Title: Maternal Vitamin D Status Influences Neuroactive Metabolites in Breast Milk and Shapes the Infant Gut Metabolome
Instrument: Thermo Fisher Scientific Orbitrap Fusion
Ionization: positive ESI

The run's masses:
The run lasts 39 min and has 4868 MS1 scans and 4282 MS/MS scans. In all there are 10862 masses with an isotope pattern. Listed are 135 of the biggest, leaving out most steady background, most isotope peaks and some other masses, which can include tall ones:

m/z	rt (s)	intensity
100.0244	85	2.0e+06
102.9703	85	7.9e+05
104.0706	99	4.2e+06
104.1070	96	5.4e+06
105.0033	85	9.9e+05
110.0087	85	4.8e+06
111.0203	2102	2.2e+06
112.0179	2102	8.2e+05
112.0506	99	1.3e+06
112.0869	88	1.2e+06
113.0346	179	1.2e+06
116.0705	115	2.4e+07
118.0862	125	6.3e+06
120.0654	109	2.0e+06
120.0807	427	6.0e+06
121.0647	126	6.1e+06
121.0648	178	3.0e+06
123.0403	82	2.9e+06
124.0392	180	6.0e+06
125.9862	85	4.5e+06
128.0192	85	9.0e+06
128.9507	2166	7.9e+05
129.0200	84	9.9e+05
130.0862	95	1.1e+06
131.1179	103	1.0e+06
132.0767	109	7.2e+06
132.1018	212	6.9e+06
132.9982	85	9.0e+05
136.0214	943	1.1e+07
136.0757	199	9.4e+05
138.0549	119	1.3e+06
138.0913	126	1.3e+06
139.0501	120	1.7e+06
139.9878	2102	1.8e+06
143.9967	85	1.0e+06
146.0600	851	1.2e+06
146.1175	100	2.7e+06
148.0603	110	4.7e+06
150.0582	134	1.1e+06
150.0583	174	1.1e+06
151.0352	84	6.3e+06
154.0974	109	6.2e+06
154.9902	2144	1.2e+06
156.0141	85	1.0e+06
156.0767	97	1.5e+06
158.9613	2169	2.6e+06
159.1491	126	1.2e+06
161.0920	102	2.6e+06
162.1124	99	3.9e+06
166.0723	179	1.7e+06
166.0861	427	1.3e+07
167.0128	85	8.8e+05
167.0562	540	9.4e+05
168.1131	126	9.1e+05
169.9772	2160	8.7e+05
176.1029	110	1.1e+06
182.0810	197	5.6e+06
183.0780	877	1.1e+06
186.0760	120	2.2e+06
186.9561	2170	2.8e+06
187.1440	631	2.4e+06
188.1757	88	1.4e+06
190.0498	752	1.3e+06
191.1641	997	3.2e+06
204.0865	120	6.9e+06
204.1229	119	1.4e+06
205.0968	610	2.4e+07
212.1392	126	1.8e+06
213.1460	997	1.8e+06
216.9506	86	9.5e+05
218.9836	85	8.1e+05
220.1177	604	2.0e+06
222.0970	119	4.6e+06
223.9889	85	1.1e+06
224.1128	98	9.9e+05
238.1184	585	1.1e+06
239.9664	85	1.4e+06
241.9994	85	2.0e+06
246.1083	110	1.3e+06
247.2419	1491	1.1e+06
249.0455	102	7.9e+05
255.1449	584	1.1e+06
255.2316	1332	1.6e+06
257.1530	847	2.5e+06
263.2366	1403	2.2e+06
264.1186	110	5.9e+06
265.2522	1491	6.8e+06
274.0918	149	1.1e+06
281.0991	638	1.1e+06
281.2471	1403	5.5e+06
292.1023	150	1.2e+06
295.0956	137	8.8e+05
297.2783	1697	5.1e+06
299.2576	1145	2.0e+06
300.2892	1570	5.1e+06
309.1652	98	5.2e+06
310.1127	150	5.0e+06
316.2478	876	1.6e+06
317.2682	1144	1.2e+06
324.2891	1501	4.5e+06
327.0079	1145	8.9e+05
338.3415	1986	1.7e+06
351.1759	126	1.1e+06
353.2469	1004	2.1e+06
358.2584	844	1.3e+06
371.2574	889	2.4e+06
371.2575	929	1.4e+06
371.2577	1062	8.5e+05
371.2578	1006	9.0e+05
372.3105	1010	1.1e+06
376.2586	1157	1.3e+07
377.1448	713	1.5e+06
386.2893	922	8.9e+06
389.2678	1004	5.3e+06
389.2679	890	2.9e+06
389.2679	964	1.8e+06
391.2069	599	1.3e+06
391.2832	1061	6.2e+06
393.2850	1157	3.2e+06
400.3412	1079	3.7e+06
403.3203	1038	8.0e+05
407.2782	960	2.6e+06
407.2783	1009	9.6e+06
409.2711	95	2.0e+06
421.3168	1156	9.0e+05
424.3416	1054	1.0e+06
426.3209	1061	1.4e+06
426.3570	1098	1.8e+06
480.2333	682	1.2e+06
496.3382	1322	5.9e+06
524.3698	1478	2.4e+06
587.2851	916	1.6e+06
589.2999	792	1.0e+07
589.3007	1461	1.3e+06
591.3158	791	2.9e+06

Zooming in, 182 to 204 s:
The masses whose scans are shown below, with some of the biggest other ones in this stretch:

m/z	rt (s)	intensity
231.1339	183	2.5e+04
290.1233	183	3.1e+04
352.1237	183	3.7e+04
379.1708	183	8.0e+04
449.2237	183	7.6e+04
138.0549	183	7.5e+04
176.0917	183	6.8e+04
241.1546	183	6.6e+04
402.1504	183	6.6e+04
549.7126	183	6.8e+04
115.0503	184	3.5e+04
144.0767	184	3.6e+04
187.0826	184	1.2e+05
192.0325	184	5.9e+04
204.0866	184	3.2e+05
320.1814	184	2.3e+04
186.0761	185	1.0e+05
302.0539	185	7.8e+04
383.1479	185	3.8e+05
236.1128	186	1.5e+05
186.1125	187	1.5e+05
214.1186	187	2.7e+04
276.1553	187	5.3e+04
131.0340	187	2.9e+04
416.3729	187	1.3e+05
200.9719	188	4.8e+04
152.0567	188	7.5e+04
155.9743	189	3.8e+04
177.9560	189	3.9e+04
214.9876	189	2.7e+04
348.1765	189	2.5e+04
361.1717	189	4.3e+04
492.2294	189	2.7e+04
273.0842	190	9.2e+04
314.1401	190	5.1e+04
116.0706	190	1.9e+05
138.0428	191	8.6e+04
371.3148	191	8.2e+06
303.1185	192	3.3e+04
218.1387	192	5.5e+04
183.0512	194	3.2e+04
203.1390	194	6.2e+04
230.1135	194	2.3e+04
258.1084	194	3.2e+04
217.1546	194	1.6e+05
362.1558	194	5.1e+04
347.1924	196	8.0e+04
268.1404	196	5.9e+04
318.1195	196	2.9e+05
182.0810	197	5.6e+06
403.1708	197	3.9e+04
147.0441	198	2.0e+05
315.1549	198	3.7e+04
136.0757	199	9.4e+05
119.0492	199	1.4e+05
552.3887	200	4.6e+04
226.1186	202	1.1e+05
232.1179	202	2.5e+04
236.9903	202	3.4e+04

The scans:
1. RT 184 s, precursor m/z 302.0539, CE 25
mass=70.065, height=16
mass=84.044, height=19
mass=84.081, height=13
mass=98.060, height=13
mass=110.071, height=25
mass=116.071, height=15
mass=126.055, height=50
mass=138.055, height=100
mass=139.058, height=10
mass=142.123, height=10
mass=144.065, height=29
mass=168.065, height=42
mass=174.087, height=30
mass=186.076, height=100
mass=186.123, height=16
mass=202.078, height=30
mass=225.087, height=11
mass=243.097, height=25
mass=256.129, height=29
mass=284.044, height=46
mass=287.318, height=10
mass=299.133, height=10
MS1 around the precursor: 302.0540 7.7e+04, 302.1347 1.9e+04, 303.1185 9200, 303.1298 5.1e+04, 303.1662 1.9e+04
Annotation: Ion C8H16NO9S+, likely [M+H]+ of C8H15NO9S; structure open.

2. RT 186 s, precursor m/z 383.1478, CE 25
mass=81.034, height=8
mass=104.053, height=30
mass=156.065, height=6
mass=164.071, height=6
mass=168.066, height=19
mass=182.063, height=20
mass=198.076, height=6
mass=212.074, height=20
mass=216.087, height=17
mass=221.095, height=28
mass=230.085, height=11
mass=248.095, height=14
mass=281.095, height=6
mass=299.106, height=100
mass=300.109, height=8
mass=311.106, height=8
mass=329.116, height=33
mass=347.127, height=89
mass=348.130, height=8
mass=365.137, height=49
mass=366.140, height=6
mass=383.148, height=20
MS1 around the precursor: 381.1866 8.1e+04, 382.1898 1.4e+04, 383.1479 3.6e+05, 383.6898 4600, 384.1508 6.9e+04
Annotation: Ion C14H27N2O8S+, likely [M+H]+ of C14H26N2O8S; structure open. Estimated probability 0.95. Likely class: Carboxylic acids and derivatives.
Ranked candidates for C14H26N2O8S [M+H]+: CSCCC(NCC(=O)C(O)C(O)C(O)CO)C(=O)NC(C)C(=O)O (in silico): 9%; CSCCC(NC(=O)C(C)NCC(=O)C(O)C(O)C(O)CO)C(=O)O (in silico): 3%; none of these: 88%
Assigned peaks: 81.034 = C5H5O+; 104.053 = C4H10NS+; 156.065 = C7H10NO3+; 164.071 = C9H10NO2+; 168.066 = C8H10NO3+; 182.063 = C9H12NOS+; 198.076 = C9H12NO4+; 216.087 = C9H14NO5+; 221.095 = C8H17N2O3S+; 230.085 = C10H16NO3S+; 248.095 = C10H18NO4S+; 281.095 = C13H17N2O3S+; 299.106 = C13H19N2O4S+; 311.106 = C14H19N2O4S+; 329.116 = C14H21N2O5S+ loss of 3 H2O; 347.127 = C14H23N2O6S+ loss of 2 H2O; 365.137 = C14H25N2O7S+ loss of H2O; 383.148 = C14H27N2O8S+ precursor

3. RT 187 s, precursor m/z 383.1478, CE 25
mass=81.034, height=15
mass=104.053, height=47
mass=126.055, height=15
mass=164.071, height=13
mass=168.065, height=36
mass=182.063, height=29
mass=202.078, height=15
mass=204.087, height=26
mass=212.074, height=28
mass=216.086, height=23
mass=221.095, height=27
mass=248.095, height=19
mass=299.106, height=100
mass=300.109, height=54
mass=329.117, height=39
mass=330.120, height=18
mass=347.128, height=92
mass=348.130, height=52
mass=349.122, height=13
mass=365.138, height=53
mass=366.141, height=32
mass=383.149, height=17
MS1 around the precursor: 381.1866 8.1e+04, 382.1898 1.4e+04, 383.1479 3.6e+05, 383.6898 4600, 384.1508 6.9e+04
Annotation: Ion C14H27N2O8S+, likely [M+H]+ of C14H26N2O8S; structure open. Estimated probability 0.90. Likely class: Carboxylic acids and derivatives. A better scan would help confirm this.
Ranked candidates for C14H26N2O8S [M+H]+: CSCCC(NCC(=O)C(O)C(O)C(O)CO)C(=O)NC(C)C(=O)O (in silico): 8%; CSCCC(NC(=O)C(C)NCC(=O)C(O)C(O)C(O)CO)C(=O)O (in silico): 3%; none of these: 89%
Assigned peaks: 81.034 = C5H5O+; 104.053 = C4H10NS+; 126.055 = C6H8NO2+; 164.071 = C9H10NO2+; 168.065 = C8H10NO3+; 182.063 = C9H12NOS+; 204.087 = C8H14NO5+; 216.086 = C9H14NO5+; 221.095 = C8H17N2O3S+; 248.095 = C10H18NO4S+; 299.106 = C13H19N2O4S+; 329.117 = C14H21N2O5S+ loss of 3 H2O; 347.128 = C14H23N2O6S+ loss of 2 H2O; 365.138 = C14H25N2O7S+ loss of H2O; 383.149 = C14H27N2O8S+ precursor

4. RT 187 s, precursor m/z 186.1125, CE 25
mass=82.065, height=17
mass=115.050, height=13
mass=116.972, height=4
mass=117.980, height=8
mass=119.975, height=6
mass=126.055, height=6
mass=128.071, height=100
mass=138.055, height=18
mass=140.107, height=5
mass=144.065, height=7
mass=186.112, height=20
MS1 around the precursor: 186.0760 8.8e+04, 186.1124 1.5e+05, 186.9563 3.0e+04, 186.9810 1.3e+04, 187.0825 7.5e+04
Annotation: Ion C9H16NO3+, likely [M+H]+ of C9H15NO3; structure open. Estimated probability 0.92. Likely class: Carboxylic acids and derivatives.
Assigned peaks: 82.065 = C5H8N+; 126.055 = C6H8NO2+ loss of C3H8O; 128.071 = C6H10NO2+ loss of C3H6O; 138.055 = C7H8NO2+; 140.107 = C8H14NO+ loss of CH2O2; 144.065 = C6H10NO3+ loss of C3H6; 186.112 = C9H16NO3+ precursor

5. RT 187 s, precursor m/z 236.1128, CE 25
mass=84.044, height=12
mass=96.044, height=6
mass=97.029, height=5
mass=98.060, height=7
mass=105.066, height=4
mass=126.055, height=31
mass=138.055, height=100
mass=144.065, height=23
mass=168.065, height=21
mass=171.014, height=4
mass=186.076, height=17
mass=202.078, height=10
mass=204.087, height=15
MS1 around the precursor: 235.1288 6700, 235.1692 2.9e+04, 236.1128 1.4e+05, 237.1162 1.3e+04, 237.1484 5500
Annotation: [M+H]+ of C9H17NO6; probably Methyl 2-acetamido-2-deoxy-glucopyranoside, COC1OC(CO)C(O)C(O)C1NC(C)=O or a near isomer. Estimated probability 0.75. Likely class: Organooxygen compounds.
Assigned peaks: 84.044 = C4H6NO+; 96.044 = C5H6NO+; 97.029 = C5H5O2+; 98.060 = C5H8NO+; 126.055 = C6H8NO2+; 138.055 = C7H8NO2+; 144.065 = C6H10NO3+ loss of C3H8O3; 168.065 = C8H10NO3+; 186.076 = C8H12NO4+; 204.087 = C8H14NO5+ loss of CH4O

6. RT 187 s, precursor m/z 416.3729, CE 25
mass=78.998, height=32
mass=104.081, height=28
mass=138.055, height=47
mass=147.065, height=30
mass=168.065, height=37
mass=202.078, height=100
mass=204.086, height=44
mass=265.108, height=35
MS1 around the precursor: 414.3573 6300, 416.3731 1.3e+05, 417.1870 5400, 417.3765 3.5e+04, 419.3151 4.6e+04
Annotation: Ion formula probably C24H50NO4+.

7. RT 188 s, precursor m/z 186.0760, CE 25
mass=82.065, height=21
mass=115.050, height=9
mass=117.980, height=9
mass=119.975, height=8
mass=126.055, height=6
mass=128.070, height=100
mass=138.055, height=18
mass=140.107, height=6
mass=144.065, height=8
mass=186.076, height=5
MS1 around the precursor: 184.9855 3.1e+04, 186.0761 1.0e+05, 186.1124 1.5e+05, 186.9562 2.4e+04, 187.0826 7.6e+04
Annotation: Appears at about the same time as scan 5, whose fragments include this mass, so it may be a piece broken off in the ion source. Going by this scan only: The ion is C8H12NO4+. Possibly formed in the source. Estimated probability 1.00.
Assigned peaks: 82.065 = C5H8N+; 126.055 = C6H8NO2+ loss of C2H4O2; 128.070 = C6H10NO2+ loss of C2H2O2; 138.055 = C7H8NO2+ loss of CH4O2; 144.065 = C6H10NO3+ loss of C2H2O; 186.076 = C8H12NO4+ precursor

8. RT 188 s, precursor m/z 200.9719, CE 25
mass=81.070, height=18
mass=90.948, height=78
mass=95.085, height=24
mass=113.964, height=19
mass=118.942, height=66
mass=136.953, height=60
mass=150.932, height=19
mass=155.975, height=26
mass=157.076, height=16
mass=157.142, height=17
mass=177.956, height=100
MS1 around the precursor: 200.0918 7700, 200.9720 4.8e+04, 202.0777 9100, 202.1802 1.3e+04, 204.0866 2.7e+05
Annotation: Likely inorganic or metal-containing ion. Estimated probability 0.80.

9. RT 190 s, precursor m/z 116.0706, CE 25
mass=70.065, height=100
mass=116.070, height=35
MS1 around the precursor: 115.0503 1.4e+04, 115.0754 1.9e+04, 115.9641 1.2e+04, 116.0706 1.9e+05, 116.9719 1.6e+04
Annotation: Ion C5H10NO2+, likely [M+H]+ of C5H9NO2; structure open. Estimated probability 0.77. Likely class: Carboxylic acids and derivatives.
Ranked candidates for C5H9NO2 [M+H]+: Proline, O=C(O)C1CCCN1: 32%; none of these: 68%
Assigned peaks: 70.065 = C4H8N+ loss of CH2O2; 116.070 = C5H10NO2+ precursor

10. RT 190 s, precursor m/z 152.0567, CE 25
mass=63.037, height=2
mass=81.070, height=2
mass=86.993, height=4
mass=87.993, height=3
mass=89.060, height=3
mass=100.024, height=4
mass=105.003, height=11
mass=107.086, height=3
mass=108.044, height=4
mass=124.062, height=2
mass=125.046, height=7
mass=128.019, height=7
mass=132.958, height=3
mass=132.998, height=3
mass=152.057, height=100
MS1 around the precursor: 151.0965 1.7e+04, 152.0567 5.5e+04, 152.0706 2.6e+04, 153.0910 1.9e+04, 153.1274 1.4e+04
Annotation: Ion formula probably C5H6N5O+. The call may need more than this one scan.

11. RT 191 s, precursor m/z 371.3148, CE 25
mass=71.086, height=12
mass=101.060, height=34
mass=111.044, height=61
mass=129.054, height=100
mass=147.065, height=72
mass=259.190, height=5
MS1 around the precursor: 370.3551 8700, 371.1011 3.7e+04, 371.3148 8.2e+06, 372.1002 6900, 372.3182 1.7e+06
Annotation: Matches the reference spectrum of Di(2-ethylhexyl) adipate. Formula C22H42O4, ion [M+H]+, structure CCCCC(CC)COC(=O)CCCCC(=O)OCC(CC)CCCC. (Fatty Acyls).
Assigned peaks: 71.086 = C5H11+; 101.060 = C5H9O2+; 111.044 = C6H7O2+; 129.054 = C6H9O3+; 147.065 = C6H11O4+; 259.190 = C14H27O4+

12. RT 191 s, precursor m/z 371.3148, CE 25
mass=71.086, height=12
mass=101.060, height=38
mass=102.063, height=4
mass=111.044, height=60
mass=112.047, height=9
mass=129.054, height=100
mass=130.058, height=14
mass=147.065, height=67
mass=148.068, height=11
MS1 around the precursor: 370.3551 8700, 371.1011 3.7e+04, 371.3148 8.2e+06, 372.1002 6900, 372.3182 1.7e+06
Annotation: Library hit: Di(2-ethylhexyl) adipate; C22H42O4; [M+H]+; CCCCC(CC)COC(=O)CCCCC(=O)OCC(CC)CCCC. Class: Lipids and lipid-like molecules > Fatty Acyls.
Assigned peaks: 71.086 = C5H11+; 101.060 = C5H9O2+; 111.044 = C6H7O2+; 129.054 = C6H9O3+; 147.065 = C6H11O4+

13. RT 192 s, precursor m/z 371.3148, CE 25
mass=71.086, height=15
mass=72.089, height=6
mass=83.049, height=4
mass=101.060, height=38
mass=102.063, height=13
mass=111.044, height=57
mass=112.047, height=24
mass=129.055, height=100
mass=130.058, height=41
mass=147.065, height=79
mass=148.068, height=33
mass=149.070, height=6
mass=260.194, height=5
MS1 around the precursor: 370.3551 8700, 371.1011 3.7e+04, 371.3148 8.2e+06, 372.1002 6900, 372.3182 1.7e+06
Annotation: Tentatively Di(2-ethylhexyl) adipate, CCCCC(CC)COC(=O)CCCCC(=O)OCC(CC)CCCC (C22H42O4, [M+H]+). Estimated probability 0.69. Likely class: Fatty Acyls.
Ranked candidates for C22H42O4 [M+H]+: Di(2-ethylhexyl) adipate, CCCCC(CC)COC(=O)CCCCC(=O)OCC(CC)CCCC: 69%; none of these: 31%
Assigned peaks: 71.086 = C5H11+; 83.049 = C5H7O+; 101.060 = C5H9O2+; 111.044 = C6H7O2+; 129.055 = C6H9O3+; 147.065 = C6H11O4+

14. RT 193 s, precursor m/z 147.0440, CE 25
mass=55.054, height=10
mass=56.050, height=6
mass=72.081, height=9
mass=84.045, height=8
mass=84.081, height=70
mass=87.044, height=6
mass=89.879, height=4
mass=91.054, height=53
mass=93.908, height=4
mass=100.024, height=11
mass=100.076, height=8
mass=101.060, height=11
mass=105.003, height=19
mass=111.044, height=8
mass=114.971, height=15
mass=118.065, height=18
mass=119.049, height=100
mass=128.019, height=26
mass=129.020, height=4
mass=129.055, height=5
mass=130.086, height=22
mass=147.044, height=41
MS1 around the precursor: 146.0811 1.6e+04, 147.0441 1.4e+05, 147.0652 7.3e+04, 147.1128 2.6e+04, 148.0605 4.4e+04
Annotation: Neutral losses: CO to 119.049. Small ions: 100.076 C5H10NO+, 91.054 C7H7+, 84.081 C5H10N+, 84.045 C4H6NO+, 72.081 C4H10N+, 56.050 C3H6N+. Often a marker: 91.054 (benzyl or tropylium), 84.081 (lysine or pipecolate immonium); isomers are possible. No confident formula. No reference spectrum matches.

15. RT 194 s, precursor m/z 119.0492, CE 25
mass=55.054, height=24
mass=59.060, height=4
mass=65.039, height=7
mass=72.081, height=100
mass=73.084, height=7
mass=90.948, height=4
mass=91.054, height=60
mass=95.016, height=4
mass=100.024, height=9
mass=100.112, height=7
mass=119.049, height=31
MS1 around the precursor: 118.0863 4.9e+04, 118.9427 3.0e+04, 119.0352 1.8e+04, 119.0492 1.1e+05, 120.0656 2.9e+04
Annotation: Ion formula probably C8H7O+.

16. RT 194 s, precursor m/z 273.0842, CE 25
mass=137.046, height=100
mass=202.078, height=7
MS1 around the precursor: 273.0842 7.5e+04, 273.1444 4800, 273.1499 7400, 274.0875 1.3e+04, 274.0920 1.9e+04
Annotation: Likely Hypoxanthine, Oc1ncnc2nc[nH]c12 (C5H4N4O, [2M+H]+). Estimated probability 0.82. Likely class: Imidazopyrimidines. Another ion of the same compound would help confirm this.
Assigned peaks: 137.046 = C5H5N4O+

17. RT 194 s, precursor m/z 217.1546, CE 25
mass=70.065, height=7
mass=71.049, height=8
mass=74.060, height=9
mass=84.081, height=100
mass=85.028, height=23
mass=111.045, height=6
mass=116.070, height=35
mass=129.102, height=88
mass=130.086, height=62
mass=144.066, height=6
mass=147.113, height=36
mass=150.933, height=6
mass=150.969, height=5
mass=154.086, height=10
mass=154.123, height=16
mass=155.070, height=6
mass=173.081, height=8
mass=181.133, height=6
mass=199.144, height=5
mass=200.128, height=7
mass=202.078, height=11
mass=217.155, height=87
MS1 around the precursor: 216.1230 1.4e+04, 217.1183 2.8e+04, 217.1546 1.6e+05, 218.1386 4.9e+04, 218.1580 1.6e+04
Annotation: [M+H]+ of C10H20N2O3. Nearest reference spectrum Lys-C4:0, CCCC(=O)NC(CCCCN)C(=O)O; the fit is partial, so an isomer is as likely. The spectrum does not separate it from C4:0 N-Acyl Lysine (CCCC(=O)NCCCCC(N)C(=O)O).
Assigned peaks: 70.065 = C4H8N+; 71.049 = C4H7O+; 74.060 = C3H8NO+; 84.081 = C5H10N+; 116.070 = C5H10NO2+; 129.102 = C6H13N2O+ loss of C4H8O2; 130.086 = C6H12NO2+ loss of C4H9NO; 147.113 = C6H15N2O2+ loss of C4H6O; 154.123 = C9H16NO+ loss of CH5NO2; 181.133 = C10H17N2O+ loss of 2 H2O; 199.144 = C10H19N2O2+ loss of H2O; 200.128 = C10H18NO3+ loss of NH3; 217.155 = C10H21N2O3+ precursor

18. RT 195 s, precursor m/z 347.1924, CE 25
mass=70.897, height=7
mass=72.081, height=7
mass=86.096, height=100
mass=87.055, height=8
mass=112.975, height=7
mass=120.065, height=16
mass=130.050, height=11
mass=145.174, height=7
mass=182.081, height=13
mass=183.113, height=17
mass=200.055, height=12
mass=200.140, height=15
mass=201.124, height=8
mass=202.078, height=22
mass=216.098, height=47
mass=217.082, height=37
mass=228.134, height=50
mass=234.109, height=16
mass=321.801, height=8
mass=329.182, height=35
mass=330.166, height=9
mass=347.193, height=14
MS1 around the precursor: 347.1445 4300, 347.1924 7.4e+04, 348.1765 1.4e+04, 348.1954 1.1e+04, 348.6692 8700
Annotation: Tentatively Ile-Asn-Thr, CCC(C)C(N)C(=O)NC(CC(N)=O)C(=O)NC(C(=O)O)C(C)O or a related isomer (C14H26N4O6, [M+H]+). Estimated probability 0.52. Likely class: Polypeptides.
Ranked candidates for C14H26N4O6 [M+H]+: Ile-Asn-Thr, CCC(C)C(N)C(=O)NC(CC(N)=O)C(=O)NC(C(=O)O)C(C)O: 42%; Leu-Asn-Thr, CC(C)CC(N)C(=O)NC(CC(N)=O)C(=O)NC(C(=O)O)C(C)O: 7%; none of these: 51%
Assigned peaks: 72.081 = C4H10N+; 86.096 = C5H12N+; 87.055 = C3H7N2O+; 120.065 = C4H10NO3+; 130.050 = C5H8NO3+; 182.081 = C9H12NO3+; 183.113 = C9H15N2O2+; 200.055 = C8H10NO5+; 200.140 = C9H18N3O2+; 201.124 = C9H17N2O3+; 216.098 = C8H14N3O4+; 217.082 = C8H13N2O5+; 228.134 = C10H18N3O3+; 234.109 = C8H16N3O5+; 329.182 = C14H25N4O5+ loss of H2O; 330.166 = C14H24N3O6+ loss of NH3; 347.193 = C14H27N4O6+ precursor

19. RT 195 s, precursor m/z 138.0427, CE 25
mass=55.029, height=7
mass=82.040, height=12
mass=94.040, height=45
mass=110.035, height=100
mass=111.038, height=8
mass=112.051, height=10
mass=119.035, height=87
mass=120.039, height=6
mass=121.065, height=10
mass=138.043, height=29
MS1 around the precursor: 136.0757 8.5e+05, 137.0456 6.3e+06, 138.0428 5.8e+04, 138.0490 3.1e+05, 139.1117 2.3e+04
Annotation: Small ions: 110.035 C4H4N3O+, 94.040 C4H4N3+, 82.040 C3H4N3+, 55.029 C2H3N2+. No confident formula. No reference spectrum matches. The spectrum may be mixed.

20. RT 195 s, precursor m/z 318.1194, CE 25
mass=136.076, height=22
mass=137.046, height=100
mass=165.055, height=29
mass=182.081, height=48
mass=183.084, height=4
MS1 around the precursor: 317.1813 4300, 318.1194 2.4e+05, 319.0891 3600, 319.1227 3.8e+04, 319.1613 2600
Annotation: Formula candidates: C14H16N5O4+, score 0.81. Top candidate: [M+H]+ of C14H15N5O4. Assuming C14H16N5O4+: peaks explained: 182.081 C9H12NO3+, 165.055 C9H9O3+, 137.046 C5H5N4O+, 136.076 C8H10NO+. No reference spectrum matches.

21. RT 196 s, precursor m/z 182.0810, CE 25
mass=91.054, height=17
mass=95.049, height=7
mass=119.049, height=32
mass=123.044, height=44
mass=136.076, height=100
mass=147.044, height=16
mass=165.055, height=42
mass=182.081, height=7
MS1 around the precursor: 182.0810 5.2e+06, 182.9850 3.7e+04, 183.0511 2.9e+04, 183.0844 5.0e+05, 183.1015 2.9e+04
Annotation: The ion is C9H12NO3+. Estimated probability 1.00. Likely class: Carboxylic acids and derivatives.
Assigned peaks: 91.054 = C7H7+ loss of C2H5NO3; 95.049 = C6H7O+ loss of C3H5NO2; 119.049 = C8H7O+ loss of CH5NO2; 123.044 = C7H7O2+ loss of C2H5NO; 136.076 = C8H10NO+ loss of CH2O2; 147.044 = C9H7O2+ loss of H2O + NH3; 165.055 = C9H9O3+ loss of NH3; 182.081 = C9H12NO3+ precursor

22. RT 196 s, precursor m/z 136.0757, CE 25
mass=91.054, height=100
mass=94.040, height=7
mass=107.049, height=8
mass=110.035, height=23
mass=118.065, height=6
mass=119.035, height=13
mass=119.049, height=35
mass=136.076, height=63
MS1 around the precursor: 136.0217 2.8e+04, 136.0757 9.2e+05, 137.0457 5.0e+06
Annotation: Elutes with scan 21, whose fragments include this mass, so it may be a piece formed before the scan. Without that clue: The ion is C8H10NO+. Possibly formed in the source. Estimated probability 1.00.
Assigned peaks: 91.054 = C7H7+ loss of CH3NO; 107.049 = C7H7O+ loss of CH3N; 118.065 = C8H8N+ loss of H2O; 119.049 = C8H7O+ loss of NH3; 136.076 = C8H10NO+ precursor

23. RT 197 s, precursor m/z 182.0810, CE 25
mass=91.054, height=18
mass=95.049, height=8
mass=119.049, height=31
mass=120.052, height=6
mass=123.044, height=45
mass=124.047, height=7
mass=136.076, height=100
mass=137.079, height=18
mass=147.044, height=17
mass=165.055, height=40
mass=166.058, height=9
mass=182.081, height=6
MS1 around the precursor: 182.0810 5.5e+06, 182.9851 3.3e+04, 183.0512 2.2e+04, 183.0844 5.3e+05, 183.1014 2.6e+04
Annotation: The ion is C9H12NO3+. Estimated probability 1.00. Likely class: Carboxylic acids and derivatives.
Assigned peaks: 91.054 = C7H7+ loss of C2H5NO3; 95.049 = C6H7O+ loss of C3H5NO2; 119.049 = C8H7O+ loss of CH5NO2; 123.044 = C7H7O2+ loss of C2H5NO; 136.076 = C8H10NO+ loss of CH2O2; 147.044 = C9H7O2+ loss of H2O + NH3; 165.055 = C9H9O3+ loss of NH3; 182.081 = C9H12NO3+ precursor

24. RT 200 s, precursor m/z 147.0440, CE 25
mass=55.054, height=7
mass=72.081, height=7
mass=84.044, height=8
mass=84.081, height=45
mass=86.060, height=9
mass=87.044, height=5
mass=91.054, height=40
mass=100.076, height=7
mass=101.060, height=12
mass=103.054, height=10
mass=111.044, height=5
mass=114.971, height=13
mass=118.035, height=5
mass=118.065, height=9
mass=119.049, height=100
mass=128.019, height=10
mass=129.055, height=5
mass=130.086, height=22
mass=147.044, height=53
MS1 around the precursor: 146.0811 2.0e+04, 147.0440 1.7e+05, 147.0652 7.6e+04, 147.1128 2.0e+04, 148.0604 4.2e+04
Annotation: Appears at about the same time as scan 21, whose fragments include this mass, so it may be a piece formed before the scan. Going by this scan only: Neutral losses: CO to 119.049. Small ions: 103.054 C8H7+, 100.076 C5H10NO+, 91.054 C7H7+, 86.060 C4H8NO+, 84.081 C5H10N+, 84.044 C4H6NO+, 72.081 C4H10N+. Often a marker: 91.054 (benzyl or tropylium), 84.081 (lysine or pipecolate immonium); isomers are possible. No confident formula. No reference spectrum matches.

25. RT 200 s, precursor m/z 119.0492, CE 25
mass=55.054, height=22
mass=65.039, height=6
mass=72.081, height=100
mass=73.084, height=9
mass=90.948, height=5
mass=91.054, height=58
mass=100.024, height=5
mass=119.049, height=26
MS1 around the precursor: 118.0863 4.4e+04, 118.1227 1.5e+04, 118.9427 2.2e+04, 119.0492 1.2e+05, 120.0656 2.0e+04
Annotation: Appears at about the same time as scan 21, whose fragments include this mass, so it may be a piece broken off in the ion source. From this scan alone: Ion formula probably C8H7O+.

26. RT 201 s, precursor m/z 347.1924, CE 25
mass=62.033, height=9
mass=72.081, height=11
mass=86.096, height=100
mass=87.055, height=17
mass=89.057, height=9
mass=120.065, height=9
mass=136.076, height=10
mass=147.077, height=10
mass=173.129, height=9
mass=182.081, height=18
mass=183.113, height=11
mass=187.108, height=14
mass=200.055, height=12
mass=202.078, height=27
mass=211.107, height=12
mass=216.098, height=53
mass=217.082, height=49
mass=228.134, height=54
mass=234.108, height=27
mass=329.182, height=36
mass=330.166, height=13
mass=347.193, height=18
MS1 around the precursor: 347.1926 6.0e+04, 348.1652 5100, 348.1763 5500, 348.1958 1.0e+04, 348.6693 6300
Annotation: Tentatively Ile-Asn-Thr, CCC(C)C(N)C(=O)NC(CC(N)=O)C(=O)NC(C(=O)O)C(C)O or a related isomer (C14H26N4O6, [M+H]+). Estimated probability 0.51. Likely class: Polypeptides. A better scan would help confirm this.
Ranked candidates for C14H26N4O6 [M+H]+: Ile-Asn-Thr, CCC(C)C(N)C(=O)NC(CC(N)=O)C(=O)NC(C(=O)O)C(C)O: 38%; Leu-Asn-Thr, CC(C)CC(N)C(=O)NC(CC(N)=O)C(=O)NC(C(=O)O)C(C)O: 7%; none of these: 55%
Assigned peaks: 72.081 = C4H10N+; 86.096 = C5H12N+; 87.055 = C3H7N2O+; 120.065 = C4H10NO3+; 136.076 = C8H10NO+; 147.077 = C5H11N2O3+; 173.129 = C8H17N2O2+; 182.081 = C9H12NO3+; 183.113 = C9H15N2O2+; 187.108 = C8H15N2O3+; 200.055 = C8H10NO5+; 211.107 = C10H15N2O3+; 216.098 = C8H14N3O4+; 217.082 = C8H13N2O5+; 228.134 = C10H18N3O3+; 234.108 = C8H16N3O5+; 329.182 = C14H25N4O5+ loss of H2O; 330.166 = C14H24N3O6+ loss of NH3; 347.193 = C14H27N4O6+ precursor

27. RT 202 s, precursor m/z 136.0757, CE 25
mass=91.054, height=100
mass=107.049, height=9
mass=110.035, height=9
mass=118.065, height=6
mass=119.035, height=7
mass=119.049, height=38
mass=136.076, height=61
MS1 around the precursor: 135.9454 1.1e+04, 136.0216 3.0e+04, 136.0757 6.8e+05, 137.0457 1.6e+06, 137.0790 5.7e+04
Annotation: Appears at about the same time as scan 21, which has this ion among its fragments, so it may be a piece broken off in the ion source. Going by this scan only: The ion is C8H10NO+. Estimated probability 1.00.
Assigned peaks: 91.054 = C7H7+ loss of CH3NO; 107.049 = C7H7O+ loss of CH3N; 118.065 = C8H8N+ loss of H2O; 119.049 = C8H7O+ loss of NH3; 136.076 = C8H10NO+ precursor

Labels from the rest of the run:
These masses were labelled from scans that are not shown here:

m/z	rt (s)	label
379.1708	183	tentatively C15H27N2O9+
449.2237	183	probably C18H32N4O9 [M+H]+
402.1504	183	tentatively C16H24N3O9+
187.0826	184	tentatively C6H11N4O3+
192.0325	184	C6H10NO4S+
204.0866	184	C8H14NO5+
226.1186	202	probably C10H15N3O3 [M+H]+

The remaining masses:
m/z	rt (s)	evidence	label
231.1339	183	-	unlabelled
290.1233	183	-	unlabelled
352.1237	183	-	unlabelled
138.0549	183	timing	probably an in-source fragment of the molecule that gives 236.1128 (likely Methyl 2-acetamido-2-deoxy-glucopyranoside or an isomer)
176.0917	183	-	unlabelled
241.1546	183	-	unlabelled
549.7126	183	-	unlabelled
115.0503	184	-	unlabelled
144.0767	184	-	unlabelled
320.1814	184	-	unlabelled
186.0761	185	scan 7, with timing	C8H12NO4+, probably an in-source fragment of the molecule that gives 236.1128 (likely Methyl 2-acetamido-2-deoxy-glucopyranoside or an isomer)
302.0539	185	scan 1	probably C8H15NO9S [M+H]+
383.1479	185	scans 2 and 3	probably C14H26N2O8S [M+H]+
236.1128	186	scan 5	likely Methyl 2-acetamido-2-deoxy-glucopyranoside or an isomer, C9H17NO6 [M+H]+
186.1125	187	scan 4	probably C9H15NO3 [M+H]+
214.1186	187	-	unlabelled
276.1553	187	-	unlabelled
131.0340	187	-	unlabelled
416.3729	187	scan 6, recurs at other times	tentatively C24H50NO4+ (perhaps background, or a peak's tail)
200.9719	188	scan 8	probably an inorganic or metal-containing ion
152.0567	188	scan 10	tentatively C5H6N5O+
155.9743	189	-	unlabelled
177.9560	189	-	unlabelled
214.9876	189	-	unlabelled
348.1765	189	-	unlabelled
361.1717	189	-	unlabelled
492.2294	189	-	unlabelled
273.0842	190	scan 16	likely Hypoxanthine, C5H4N4O [2M+H]+
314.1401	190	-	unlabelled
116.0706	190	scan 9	probably C5H9NO2 [M+H]+
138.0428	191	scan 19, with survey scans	probably an isotope peak of 137.0456
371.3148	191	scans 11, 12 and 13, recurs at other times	putatively Di(2-ethylhexyl) adipate, C22H42O4 [M+H]+, usually a lab contaminant (perhaps background, or a peak's tail)
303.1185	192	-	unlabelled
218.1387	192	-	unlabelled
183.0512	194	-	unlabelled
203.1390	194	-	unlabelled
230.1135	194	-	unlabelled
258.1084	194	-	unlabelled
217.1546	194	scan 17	tentatively Lys-C4:0 or an isomer, C10H20N2O3 [M+H]+
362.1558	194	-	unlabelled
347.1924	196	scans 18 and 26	tentatively Ile-Asn-Thr or an isomer, C14H26N4O6 [M+H]+
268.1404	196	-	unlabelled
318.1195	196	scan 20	unlabelled
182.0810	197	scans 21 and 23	C9H12NO3+
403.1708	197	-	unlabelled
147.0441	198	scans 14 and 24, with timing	probably an in-source fragment of the molecule that gives 182.0810 (C9H12NO3+)
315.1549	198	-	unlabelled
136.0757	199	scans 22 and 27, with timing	C8H10NO+, probably an in-source fragment of the molecule that gives 182.0810 (C9H12NO3+)
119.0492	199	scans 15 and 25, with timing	C8H7O+, probably an in-source fragment of the molecule that gives 182.0810 (C9H12NO3+)
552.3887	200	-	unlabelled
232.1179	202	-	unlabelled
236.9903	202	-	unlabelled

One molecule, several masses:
- At 186 s, 3 masses probably come from one molecule, likely Methyl 2-acetamido-2-deoxy-glucopyranoside or an isomer (C9H17NO6): 236.1128 [M+H]+, 138.0549 fragment and 186.0761 fragment.